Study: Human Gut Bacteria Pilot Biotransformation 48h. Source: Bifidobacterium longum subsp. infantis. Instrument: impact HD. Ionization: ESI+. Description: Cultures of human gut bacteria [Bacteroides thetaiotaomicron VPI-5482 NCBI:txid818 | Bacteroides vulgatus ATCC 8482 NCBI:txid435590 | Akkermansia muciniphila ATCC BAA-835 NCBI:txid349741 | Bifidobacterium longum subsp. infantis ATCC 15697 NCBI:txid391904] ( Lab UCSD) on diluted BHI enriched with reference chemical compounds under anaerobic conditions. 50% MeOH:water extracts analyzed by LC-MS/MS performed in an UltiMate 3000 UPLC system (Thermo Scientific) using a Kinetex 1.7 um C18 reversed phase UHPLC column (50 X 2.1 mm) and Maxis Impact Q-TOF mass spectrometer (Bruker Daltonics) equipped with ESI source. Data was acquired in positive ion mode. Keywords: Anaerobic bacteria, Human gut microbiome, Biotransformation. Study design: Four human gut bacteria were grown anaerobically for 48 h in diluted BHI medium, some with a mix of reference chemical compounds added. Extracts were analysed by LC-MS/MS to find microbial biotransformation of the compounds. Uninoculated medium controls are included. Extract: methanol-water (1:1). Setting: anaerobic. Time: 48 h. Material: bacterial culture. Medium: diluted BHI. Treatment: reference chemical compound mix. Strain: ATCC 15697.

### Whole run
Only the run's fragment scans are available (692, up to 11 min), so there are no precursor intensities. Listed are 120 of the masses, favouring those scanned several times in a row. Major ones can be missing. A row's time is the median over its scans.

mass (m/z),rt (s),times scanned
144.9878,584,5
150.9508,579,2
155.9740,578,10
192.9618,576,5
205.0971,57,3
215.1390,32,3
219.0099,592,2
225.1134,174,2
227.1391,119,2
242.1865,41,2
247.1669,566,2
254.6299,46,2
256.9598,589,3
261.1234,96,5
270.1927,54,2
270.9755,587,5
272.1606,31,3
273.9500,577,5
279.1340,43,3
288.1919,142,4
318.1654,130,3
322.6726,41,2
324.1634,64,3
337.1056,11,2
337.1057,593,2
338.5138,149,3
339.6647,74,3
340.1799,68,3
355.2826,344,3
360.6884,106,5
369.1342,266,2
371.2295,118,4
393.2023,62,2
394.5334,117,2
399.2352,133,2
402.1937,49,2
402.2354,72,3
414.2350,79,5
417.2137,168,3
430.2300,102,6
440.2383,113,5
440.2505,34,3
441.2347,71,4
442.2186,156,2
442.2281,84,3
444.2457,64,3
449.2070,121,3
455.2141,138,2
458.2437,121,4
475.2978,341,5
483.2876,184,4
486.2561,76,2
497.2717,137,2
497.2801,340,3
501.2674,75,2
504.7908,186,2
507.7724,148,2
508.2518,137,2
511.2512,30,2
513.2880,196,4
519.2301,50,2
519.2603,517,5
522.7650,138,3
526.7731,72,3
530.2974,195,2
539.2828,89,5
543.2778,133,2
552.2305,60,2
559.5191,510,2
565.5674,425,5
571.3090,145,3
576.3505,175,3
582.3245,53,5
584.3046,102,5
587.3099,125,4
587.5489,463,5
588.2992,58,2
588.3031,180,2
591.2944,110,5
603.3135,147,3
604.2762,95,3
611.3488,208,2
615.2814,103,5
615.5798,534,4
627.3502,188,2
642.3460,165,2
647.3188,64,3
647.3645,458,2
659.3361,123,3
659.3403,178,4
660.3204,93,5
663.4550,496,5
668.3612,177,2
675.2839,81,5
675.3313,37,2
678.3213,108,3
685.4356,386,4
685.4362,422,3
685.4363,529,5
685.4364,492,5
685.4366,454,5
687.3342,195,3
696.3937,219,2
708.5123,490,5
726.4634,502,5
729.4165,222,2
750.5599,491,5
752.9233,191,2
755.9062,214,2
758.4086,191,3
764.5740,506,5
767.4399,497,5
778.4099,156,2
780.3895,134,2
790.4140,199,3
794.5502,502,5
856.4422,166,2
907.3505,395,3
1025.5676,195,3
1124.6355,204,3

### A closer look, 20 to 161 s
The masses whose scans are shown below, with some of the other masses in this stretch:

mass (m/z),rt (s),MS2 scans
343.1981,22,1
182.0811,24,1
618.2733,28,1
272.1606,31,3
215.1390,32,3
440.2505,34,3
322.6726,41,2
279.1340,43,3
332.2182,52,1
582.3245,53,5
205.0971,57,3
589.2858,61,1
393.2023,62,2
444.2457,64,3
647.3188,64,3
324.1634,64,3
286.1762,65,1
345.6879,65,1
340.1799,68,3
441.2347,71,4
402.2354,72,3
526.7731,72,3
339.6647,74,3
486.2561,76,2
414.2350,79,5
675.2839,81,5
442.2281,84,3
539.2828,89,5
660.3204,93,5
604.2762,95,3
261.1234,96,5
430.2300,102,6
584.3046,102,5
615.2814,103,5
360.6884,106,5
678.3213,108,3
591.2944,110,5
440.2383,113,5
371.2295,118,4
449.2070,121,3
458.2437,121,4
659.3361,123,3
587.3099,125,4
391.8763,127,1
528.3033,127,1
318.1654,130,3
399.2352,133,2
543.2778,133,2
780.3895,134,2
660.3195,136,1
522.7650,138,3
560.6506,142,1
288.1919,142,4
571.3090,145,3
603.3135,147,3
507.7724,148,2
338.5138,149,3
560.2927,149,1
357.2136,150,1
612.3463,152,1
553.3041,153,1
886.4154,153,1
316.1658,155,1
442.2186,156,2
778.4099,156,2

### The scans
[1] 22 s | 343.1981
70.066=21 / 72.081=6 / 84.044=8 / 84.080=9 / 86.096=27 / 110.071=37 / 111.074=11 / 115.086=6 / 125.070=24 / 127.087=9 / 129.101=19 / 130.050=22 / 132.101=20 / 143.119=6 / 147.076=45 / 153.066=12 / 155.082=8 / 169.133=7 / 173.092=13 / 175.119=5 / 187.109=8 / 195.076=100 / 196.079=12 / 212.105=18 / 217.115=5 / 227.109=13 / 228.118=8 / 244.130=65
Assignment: [M+H]+ of C15H26N4O5; a weak lead is Val-Pro-Gln, CC(C)C(N)C(=O)N1CCCC1C(=O)NC(CCC(N)=O)C(=O)O or something close to it.
Fragment ions: 70.066: C4H8N+; 72.081: C4H10N+; 84.044: C4H6NO+; 84.080: C5H10N+; 86.096: C5H12N+; 110.071: C5H8N3+; 115.086: C5H11N2O+; 125.070: C6H9N2O+; 127.087: C6H11N2O+; 129.101: C6H13N2O+; 130.050: C5H8NO3+; 132.101: C6H14NO2+; 143.119: C7H15N2O+; 147.076: C5H11N2O3+; 153.066: C7H9N2O2+; 155.082: C7H11N2O2+; 169.133: C9H17N2O+; 173.092: C7H13N2O3+; 175.119: C6H15N4O2+; 195.076: C9H11N2O3+

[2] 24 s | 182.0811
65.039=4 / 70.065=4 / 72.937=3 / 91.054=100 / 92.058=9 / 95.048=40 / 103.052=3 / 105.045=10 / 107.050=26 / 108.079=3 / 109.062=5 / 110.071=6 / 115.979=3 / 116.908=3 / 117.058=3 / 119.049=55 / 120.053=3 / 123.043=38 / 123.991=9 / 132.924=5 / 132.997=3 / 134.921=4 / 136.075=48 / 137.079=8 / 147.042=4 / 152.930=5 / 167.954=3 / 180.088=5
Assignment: [M+H]+ of C9H11NO3, probably Tyrosine, NC(Cc1ccc(O)cc1)C(=O)O.
Chance of each structure for C9H11NO3 [M+H]+: 87% Tyrosine, NC(Cc1ccc(O)cc1)C(=O)O; 13% none of these
Fragment ions: 65.039: C5H5+; 91.054: C7H7+ benzyl/tropylium; 95.048: C6H7O+ (*c1ccc(O)cc1); 107.050: C7H7O+ hydroxybenzyl; 119.049: C8H7O+ loss of CH5NO2; 123.043: C7H7O2+ loss of C2H5NO; 136.075: C8H10NO+ tyrosine immonium

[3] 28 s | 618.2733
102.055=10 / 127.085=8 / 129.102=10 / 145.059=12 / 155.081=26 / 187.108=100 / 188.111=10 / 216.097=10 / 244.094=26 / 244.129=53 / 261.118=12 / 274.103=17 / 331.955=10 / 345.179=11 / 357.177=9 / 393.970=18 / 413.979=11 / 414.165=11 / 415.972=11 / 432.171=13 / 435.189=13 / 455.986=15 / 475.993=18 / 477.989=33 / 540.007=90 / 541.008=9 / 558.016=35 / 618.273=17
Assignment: Fragments with one fitting formula: 102.055 C4H8NO2+.

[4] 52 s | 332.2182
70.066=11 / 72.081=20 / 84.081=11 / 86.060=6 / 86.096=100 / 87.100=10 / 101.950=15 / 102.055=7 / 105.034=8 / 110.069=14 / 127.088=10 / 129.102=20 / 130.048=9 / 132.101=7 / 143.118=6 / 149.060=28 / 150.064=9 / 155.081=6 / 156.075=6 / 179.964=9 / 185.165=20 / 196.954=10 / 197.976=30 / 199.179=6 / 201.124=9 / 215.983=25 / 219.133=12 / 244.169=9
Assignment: Ion formula probably C15H30N3O5+.
Chance of each structure for C15H29N3O5 [M+H]+: 7% Leu-Val-Thr, CC(C)CC(N)C(=O)NC(C(=O)NC(C(=O)O)C(C)O)C(C)C; 7% Leu-Ser-Ile, CCC(C)C(NC(=O)C(CO)NC(=O)C(N)CC(C)C)C(=O)O; 6% Ile-Ser-Ile, CCC(C)C(N)C(=O)NC(CO)C(=O)NC(C(=O)O)C(C)CC; 5% Leu-Thr-Val, CC(C)CC(N)C(=O)NC(C(=O)NC(C(=O)O)C(C)C)C(C)O; 75% none of these
Fragment ions: 70.066: C4H8N+; 72.081: C4H10N+; 84.081: C5H10N+; 86.060: C4H8NO+; 86.096: C5H12N+; 102.055: C4H8NO2+; 105.034: C7H5O+; 129.102: C6H13N2O+; 132.101: C6H14NO2+; 143.118: C7H15N2O+; 149.060: C9H9O2+; 155.081: C7H11N2O2+; 185.165: C10H21N2O+; 219.133: C9H19N2O4+

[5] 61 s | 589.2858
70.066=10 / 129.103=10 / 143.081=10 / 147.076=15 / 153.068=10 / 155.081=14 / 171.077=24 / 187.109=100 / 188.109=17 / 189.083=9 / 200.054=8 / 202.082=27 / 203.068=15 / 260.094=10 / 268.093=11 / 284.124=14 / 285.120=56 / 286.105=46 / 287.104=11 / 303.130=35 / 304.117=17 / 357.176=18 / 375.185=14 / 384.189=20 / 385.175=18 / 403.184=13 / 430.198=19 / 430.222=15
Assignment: Fragments with one fitting formula: 155.081 C7H11N2O2+, 147.076 C5H11N2O3+, 143.081 C6H11N2O2+.

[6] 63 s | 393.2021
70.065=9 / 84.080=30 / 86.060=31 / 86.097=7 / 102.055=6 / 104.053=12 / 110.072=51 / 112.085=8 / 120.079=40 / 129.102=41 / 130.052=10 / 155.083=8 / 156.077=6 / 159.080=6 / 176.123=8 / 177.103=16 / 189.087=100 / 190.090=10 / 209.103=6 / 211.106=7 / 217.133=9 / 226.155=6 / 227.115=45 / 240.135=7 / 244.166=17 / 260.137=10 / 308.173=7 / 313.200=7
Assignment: Fragments with one fitting formula: 156.077 C6H10N3O2+, 129.102 C6H13N2O+, 102.055 C4H8NO2+, 86.060 C4H8NO+, 84.080 C5H10N+, 70.065 C4H8N+. Commonly read as 84.080 (lysine or pipecolate immonium), though other structures fit. Formula candidates: C19H26N6NaO2+, score 0.32.

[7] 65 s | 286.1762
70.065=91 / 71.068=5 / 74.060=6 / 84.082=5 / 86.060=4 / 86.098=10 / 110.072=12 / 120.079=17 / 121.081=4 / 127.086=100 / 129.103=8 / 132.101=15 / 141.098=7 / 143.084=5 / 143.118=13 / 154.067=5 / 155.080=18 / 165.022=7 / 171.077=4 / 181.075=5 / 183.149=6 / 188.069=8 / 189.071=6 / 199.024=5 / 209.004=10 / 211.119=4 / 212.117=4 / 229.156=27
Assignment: Ion C13H24N3O4+, likely [M+H]+ of C13H23N3O4; structure open. A better scan would help confirm this.
Chance of each structure for C13H23N3O4 [M+H]+: 18% Gly-Pro-Ile, CCC(C)C(NC(=O)C1CCCN1C(=O)CN)C(=O)O; 82% none of these
Fragment ions: 70.065: C4H8N+; 74.060: C3H8NO+; 86.060: C4H8NO+; 110.072: C5H8N3+; 127.086: C6H11N2O+; 132.101: C6H14NO2+; 143.118: C7H15N2O+; 171.077: C7H11N2O3+; 183.149: C10H19N2O+

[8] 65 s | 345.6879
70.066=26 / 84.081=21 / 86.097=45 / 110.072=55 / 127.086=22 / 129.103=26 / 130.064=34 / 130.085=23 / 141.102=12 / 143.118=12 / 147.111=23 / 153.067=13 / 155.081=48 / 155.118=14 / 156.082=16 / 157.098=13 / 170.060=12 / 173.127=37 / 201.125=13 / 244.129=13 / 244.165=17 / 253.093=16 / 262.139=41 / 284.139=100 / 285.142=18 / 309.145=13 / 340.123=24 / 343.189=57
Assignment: Fragments with one fitting formula: 143.118 C7H15N2O+, 141.102 C7H13N2O+, 130.064 C9H8N+, 86.097 C5H12N+, 84.081 C5H10N+, 70.066 C4H8N+. Commonly read as 130.064 (indole methylene), 86.097 (leucine or isoleucine immonium), 84.081 (lysine or pipecolate immonium), though other structures fit.

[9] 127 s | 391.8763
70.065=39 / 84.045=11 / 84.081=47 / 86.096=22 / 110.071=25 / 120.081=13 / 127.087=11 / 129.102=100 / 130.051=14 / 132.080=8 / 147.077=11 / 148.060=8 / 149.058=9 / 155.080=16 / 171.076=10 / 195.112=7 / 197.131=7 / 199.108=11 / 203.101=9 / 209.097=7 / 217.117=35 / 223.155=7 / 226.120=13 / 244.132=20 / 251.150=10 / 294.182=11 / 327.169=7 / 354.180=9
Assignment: Fragments with one fitting formula: 171.076 C7H11N2O3+, 132.080 C9H10N+, 129.102 C6H13N2O+, 127.087 C6H11N2O+, 120.081 C8H10N+, 110.071 C5H8N3+, 86.096 C5H12N+, 84.081 C5H10N+, 84.045 C4H6NO+, 70.065 C4H8N+. Commonly read as 110.071 (histidine immonium), 86.096 (leucine or isoleucine immonium), 84.081 (lysine or pipecolate immonium), though other structures fit.

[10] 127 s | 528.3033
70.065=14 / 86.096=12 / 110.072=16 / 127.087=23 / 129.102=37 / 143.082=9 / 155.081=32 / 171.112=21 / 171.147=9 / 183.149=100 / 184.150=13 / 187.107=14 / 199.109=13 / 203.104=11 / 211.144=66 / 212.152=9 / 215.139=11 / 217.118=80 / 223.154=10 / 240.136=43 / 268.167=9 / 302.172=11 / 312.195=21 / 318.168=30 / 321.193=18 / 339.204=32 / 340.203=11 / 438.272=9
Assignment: Ion formula probably C24H42N5O8+.
Fragment ions: 70.065: C4H8N+; 86.096: C5H12N+; 127.087: C6H11N2O+; 129.102: C6H13N2O+; 143.082: C6H11N2O2+; 155.081: C7H11N2O2+; 171.112: C8H15N2O2+; 183.149: C10H19N2O+; 187.107: C8H15N2O3+; 211.144: C11H19N2O2+; 215.139: C10H19N2O3+; 217.118: C9H17N2O4+; 321.193: C16H25N4O3+; 339.204: C18H29NO5+•

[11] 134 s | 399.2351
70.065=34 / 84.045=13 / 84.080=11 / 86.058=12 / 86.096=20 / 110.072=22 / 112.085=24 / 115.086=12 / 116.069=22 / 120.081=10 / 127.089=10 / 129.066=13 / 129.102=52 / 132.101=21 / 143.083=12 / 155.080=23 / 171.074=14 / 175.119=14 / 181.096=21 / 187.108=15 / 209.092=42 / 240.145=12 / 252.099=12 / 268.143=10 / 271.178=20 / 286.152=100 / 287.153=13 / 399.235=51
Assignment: Ion C17H31N6O5+, likely [M+H]+ of C17H30N6O5; structure open.
Fragment ions: 70.065: C4H8N+; 84.045: C4H6NO+; 84.080: C5H10N+; 86.096: C5H12N+; 110.072: C5H8N3+; 115.086: C5H11N2O+; 120.081: C8H10N+; 129.066: C5H9N2O2+; 129.102: C6H13N2O+; 132.101: C6H14NO2+; 155.080: C5H9N5O+•; 171.074: C5H9N5O2+•; 175.119: C6H15N4O2+; 181.096: C9H13N2O2+; 187.108: C8H15N2O3+; 209.092: C10H13N2O3+; 240.145: C10H18N5O2+; 268.143: C16H18N3O+; 399.235: precursor

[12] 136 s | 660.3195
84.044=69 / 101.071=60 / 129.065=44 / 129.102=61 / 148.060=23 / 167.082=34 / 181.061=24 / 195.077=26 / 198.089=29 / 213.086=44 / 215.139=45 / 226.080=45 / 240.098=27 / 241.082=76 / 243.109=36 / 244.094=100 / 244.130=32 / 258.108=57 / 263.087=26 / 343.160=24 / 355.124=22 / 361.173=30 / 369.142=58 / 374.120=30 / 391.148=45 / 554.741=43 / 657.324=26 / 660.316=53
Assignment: Ion formula probably C27H46N7O12+. A better scan would help confirm this.
Fragment ions: 84.044: C4H6NO+; 101.071: C4H9N2O+; 129.065: C5H9N2O2+; 129.102: C6H13N2O+; 148.060: C5H10NO4+; 167.082: C8H11N2O2+; 181.061: C8H9N2O3+; 195.077: C9H11N2O3+; 198.089: C10H14O4+•; 213.086: C9H13N2O4+; 215.139: C10H19N2O3+; 241.082: C10H13N2O5+; 243.109: C9H15N4O4+; 244.094: C10H10N7O+; 258.108: C10H16N3O5+; 369.142: C17H23NO8+•; 374.120: C14H20N3O9+; 660.316: precursor

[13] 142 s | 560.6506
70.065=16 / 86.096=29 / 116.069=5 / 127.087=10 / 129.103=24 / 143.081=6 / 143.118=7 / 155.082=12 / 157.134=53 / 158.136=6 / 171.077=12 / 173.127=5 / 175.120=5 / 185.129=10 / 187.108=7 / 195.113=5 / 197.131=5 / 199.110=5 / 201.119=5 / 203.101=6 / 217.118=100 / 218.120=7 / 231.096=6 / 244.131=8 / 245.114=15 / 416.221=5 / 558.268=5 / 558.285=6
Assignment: Fragments with one fitting formula: 157.134 C8H17N2O+, 143.118 C7H15N2O+, 127.087 C6H11N2O+, 86.096 C5H12N+, 70.065 C4H8N+. Commonly read as 86.096 (leucine or isoleucine immonium), 70.065 (proline immonium), though other structures fit.

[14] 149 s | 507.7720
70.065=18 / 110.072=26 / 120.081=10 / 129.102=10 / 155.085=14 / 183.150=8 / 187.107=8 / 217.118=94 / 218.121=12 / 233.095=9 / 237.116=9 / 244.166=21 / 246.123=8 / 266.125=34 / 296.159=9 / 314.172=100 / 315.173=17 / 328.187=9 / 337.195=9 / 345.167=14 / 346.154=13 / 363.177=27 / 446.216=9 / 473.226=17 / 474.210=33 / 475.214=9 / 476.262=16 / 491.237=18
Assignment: Fragments with one fitting formula: 155.085 C12H11+, 120.081 C8H10N+, 70.065 C4H8N+. Commonly read as 70.065 (proline immonium), though other structures fit.

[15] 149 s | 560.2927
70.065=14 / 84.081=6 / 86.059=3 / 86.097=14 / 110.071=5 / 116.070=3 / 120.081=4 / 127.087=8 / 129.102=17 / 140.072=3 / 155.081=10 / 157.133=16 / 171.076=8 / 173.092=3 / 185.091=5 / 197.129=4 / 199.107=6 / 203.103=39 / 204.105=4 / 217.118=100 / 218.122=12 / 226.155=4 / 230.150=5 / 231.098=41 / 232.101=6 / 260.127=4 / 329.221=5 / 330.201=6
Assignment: Ion C24H42N5O10+, likely [M+H]+ of C24H41N5O10; structure open.
Fragment ions: 70.065: C4H8N+; 84.081: C5H10N+; 86.097: C5H12N+; 110.071: C5H8N3+; 127.087: C6H11N2O+; 129.102: C6H13N2O+; 155.081: C7H11N2O2+; 157.133: C8H17N2O+; 171.076: C7H11N2O3+; 185.091: C8H13N2O3+; 199.107: C9H15N2O3+; 203.103: C8H15N2O4+; 217.118: C9H17N2O4+; 230.150: C10H20N3O3+; 231.098: C9H15N2O5+; 330.201: C15H28N3O5+

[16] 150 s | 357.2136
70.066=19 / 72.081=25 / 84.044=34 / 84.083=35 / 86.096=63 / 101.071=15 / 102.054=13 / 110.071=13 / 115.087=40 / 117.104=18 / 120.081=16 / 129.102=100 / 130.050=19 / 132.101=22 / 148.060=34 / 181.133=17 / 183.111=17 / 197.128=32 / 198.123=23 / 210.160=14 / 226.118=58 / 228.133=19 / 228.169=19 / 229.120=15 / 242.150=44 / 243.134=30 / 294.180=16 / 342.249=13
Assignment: Ion C16H29N4O5+, likely [M+H]+ of C16H28N4O5; structure open.
Fragment ions: 70.066: C4H8N+; 72.081: C4H10N+; 84.044: C4H6NO+; 86.096: C5H12N+; 101.071: C4H9N2O+; 102.054: C4H8NO2+; 110.071: C5H8N3+; 120.081: C8H10N+; 129.102: C6H13N2O+; 130.050: C5H8NO3+; 132.101: C6H14NO2+; 148.060: C5H10NO4+; 181.133: C10H17N2O+; 197.128: C10H17N2O2+; 198.123: C9H16N3O2+; 210.160: C11H20N3O+; 226.118: C10H16N3O3+; 228.133: C10H18N3O3+; 229.120: C13H15N3O+•; 242.150: C11H20N3O3+; 243.134: C11H19N2O4+; 294.180: C15H24N3O3+ loss of CH5NO2

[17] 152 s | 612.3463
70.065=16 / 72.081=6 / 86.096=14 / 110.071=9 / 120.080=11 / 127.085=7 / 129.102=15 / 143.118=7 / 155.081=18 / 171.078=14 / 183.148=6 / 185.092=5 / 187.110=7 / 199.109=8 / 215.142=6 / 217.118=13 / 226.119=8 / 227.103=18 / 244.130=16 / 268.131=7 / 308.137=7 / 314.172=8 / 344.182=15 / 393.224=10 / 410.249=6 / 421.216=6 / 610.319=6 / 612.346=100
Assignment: Fragments with one fitting formula: 143.118 C7H15N2O+, 129.102 C6H13N2O+, 110.071 C5H8N3+, 86.096 C5H12N+, 72.081 C4H10N+, 70.065 C4H8N+. Commonly read as 110.071 (histidine immonium), 86.096 (leucine or isoleucine immonium), 70.065 (proline immonium), though other structures fit.

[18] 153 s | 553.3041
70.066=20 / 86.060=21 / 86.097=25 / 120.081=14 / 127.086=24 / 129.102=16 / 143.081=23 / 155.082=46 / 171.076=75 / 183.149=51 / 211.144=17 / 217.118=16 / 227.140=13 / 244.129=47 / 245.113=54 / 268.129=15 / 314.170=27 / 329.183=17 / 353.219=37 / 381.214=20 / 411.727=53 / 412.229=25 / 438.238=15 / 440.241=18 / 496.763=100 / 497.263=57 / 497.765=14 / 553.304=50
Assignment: Fragments with one fitting formula: 171.076 C7H11N2O3+, 143.081 C6H11N2O2+, 86.060 C4H8NO+, 70.066 C4H8N+. Commonly read as 70.066 (proline immonium), though other structures fit.

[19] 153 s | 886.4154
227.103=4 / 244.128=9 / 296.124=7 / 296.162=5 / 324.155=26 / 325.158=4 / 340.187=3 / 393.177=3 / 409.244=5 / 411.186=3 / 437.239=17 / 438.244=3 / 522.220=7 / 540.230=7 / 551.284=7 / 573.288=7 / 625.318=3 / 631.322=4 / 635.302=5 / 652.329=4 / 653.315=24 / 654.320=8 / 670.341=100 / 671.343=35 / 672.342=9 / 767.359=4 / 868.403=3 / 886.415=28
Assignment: Ion C37H60N9O16+, likely [M+H]+ of C37H59N9O16; structure open.
Fragment ions: 244.128: C10H18N3O4+; 296.162: C15H18N7+; 886.415: precursor

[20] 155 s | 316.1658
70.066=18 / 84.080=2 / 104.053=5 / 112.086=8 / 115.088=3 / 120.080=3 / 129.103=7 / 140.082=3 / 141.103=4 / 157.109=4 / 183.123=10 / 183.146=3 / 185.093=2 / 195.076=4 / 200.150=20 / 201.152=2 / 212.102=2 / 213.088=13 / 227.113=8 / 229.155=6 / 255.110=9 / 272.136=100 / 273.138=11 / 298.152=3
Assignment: Fragments with one fitting formula: 129.103 C6H13N2O+, 112.086 C5H10N3+, 70.066 C4H8N+. Commonly read as 70.066 (proline immonium), though other structures fit.

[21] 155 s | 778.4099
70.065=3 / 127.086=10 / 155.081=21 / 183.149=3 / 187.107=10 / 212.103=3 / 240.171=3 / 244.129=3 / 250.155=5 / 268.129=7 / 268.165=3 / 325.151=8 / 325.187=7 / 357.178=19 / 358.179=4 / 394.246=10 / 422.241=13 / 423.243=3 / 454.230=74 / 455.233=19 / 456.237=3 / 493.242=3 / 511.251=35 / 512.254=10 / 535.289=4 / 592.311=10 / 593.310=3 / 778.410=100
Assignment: Ion C35H56N9O11+, likely [M+H]+ of C35H55N9O11; structure open.
Chance of each structure for C35H55N9O11 [M+H]+: 11% CC(C)CC(NC(=O)C1CCCN1C(=O)CN)C(=O)NCC(=O)N1CCCC1C(=O)N1CC(O)CC1C(=O)NCC(=O)N1CCCC1C(=O)NC(C)C(=O)O (in silico); 89% none of these
Fragment ions: 127.086: C6H11N2O+; 155.081: C7H11N2O2+; 183.149: C10H19N2O+; 187.107: C8H15N2O3+; 250.155: C13H20N3O2+; 268.129: C12H18N3O4+; 778.410: precursor

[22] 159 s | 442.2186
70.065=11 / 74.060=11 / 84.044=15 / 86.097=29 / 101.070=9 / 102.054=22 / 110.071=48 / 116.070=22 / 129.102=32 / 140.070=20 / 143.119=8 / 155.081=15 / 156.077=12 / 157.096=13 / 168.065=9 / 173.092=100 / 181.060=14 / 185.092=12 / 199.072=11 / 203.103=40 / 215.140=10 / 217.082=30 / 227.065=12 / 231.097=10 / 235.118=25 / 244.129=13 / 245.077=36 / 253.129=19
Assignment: Fragments with one fitting formula: 173.092 C7H13N2O3+, 140.070 C7H10NO2+, 129.102 C6H13N2O+, 116.070 C5H10NO2+, 110.071 C5H8N3+, 102.054 C4H8NO2+, 86.097 C5H12N+, 84.044 C4H6NO+, 74.060 C3H8NO+, 70.065 C4H8N+. Commonly read as 110.071 (histidine immonium), 86.097 (leucine or isoleucine immonium), 84.044 (glutamate or glutamine fragment), though other structures fit. Formula candidates: C20H32N3O8+, score 0.44.

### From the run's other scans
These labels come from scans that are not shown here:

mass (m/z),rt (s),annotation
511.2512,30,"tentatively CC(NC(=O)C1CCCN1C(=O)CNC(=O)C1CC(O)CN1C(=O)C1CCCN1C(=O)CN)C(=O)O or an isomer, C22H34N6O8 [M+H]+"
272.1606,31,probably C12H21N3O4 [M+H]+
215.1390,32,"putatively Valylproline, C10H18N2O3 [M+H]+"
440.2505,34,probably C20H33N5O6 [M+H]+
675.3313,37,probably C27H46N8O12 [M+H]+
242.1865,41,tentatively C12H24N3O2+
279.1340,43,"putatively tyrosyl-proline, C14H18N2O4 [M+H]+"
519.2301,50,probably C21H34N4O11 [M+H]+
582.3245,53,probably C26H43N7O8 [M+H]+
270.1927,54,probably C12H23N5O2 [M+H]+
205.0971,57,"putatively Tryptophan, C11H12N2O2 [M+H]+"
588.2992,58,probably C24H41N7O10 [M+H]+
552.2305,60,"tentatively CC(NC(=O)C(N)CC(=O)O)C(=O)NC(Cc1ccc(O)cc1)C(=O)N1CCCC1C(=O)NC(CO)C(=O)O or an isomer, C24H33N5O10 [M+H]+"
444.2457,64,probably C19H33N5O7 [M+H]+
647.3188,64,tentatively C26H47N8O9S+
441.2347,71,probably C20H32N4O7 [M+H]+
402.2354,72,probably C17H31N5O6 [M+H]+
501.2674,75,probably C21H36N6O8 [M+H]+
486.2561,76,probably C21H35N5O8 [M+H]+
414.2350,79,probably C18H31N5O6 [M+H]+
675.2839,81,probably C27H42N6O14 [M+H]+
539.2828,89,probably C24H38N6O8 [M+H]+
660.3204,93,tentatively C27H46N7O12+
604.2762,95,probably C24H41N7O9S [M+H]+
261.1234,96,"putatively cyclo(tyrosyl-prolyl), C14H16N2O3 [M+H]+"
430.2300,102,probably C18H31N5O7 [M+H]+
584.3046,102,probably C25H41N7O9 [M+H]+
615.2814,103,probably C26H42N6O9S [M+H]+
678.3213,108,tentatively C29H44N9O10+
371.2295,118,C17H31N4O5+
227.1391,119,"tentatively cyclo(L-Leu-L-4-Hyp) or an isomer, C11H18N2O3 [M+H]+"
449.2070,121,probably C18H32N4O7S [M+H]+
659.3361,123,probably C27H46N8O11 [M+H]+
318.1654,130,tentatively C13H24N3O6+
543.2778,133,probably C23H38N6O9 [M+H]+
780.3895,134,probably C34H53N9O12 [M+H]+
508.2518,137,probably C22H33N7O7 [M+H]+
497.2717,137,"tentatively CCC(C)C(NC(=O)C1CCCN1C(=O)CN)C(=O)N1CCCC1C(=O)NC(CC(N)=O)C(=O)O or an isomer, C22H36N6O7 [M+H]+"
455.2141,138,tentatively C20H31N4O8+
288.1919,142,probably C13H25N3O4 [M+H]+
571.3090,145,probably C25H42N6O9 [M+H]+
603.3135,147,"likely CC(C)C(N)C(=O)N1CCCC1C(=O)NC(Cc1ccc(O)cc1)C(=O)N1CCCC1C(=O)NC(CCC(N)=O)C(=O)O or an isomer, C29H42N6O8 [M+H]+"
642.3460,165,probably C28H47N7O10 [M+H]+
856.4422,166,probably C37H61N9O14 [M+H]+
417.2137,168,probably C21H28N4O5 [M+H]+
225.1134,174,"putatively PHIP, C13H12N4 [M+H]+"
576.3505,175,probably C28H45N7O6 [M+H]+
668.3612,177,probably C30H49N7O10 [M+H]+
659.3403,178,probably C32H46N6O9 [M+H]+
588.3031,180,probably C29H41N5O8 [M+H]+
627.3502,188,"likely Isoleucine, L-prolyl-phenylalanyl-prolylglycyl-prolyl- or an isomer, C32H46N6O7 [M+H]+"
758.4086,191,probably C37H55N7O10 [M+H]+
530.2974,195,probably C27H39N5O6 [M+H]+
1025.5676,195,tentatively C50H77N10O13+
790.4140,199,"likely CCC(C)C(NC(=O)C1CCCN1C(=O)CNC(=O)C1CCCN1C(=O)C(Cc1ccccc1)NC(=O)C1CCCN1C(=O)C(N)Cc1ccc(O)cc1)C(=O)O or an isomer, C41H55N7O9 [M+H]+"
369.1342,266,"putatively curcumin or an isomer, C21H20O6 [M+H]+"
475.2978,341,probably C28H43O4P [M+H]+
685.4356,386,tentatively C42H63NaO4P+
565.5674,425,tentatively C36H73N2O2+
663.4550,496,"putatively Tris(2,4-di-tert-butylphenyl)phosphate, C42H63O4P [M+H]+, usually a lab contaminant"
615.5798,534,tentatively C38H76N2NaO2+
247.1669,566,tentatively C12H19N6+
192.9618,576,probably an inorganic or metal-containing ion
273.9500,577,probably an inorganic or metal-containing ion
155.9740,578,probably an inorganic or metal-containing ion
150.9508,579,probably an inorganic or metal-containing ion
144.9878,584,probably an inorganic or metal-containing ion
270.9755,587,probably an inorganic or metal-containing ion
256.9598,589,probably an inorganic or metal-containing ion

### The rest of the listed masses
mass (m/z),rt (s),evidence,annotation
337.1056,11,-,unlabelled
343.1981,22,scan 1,"tentatively Val-Pro-Gln or an isomer, C15H26N4O5 [M+H]+"
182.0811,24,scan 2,"likely Tyrosine, C9H11NO3 [M+H]+"
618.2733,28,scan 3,unlabelled
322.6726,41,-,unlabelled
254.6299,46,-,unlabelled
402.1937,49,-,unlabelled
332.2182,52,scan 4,tentatively C15H30N3O5+
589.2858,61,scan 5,unlabelled
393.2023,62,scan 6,unlabelled
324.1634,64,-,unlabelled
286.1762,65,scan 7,probably C13H23N3O4 [M+H]+
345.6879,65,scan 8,unlabelled
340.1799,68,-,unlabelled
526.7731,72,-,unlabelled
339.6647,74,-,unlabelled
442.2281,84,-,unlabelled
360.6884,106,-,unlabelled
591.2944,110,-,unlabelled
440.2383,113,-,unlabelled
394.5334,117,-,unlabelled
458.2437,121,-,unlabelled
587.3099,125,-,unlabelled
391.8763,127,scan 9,unlabelled
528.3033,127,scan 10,tentatively C24H42N5O8+
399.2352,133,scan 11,probably C17H30N6O5 [M+H]+
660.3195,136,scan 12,tentatively C27H46N7O12+
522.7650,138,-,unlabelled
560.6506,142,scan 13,unlabelled
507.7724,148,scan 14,unlabelled
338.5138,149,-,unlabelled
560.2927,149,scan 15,probably C24H41N5O10 [M+H]+
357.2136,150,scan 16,probably C16H28N4O5 [M+H]+
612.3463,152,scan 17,unlabelled
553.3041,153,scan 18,unlabelled
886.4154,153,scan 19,probably C37H59N9O16 [M+H]+
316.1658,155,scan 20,unlabelled
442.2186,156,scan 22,unlabelled
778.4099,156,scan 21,probably C35H55N9O11 [M+H]+
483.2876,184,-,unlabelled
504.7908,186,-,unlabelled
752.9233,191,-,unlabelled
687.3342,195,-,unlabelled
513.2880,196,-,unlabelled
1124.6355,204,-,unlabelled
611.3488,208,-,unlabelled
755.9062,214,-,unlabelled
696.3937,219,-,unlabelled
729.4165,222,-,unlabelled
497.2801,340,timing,probably [M+Na]+ of the molecule that gives 475.2978 (C28H43O4P)
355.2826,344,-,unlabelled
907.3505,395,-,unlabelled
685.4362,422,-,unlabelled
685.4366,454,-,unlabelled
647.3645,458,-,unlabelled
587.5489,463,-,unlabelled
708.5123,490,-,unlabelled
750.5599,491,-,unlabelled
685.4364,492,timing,"probably [M+Na]+ of the molecule that gives 663.4550 (putatively Tris(2,4-di-tert-butylphenyl)phosphate), usually a lab contaminant"
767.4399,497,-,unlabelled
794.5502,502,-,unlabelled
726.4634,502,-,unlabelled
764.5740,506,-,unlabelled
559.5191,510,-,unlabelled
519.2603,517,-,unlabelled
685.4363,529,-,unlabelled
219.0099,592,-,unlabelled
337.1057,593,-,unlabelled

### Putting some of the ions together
- At 341 s, 2 masses probably come from one molecule, C28H43O4P: 475.2978 [M+H]+ and 497.2801 [M+Na]+.
- At 496 s, 2 masses probably come from one molecule, putatively Tris(2,4-di-tert-butylphenyl)phosphate (C42H63O4P), usually a lab contaminant: 663.4550 [M+H]+ and 685.4364 [M+Na]+.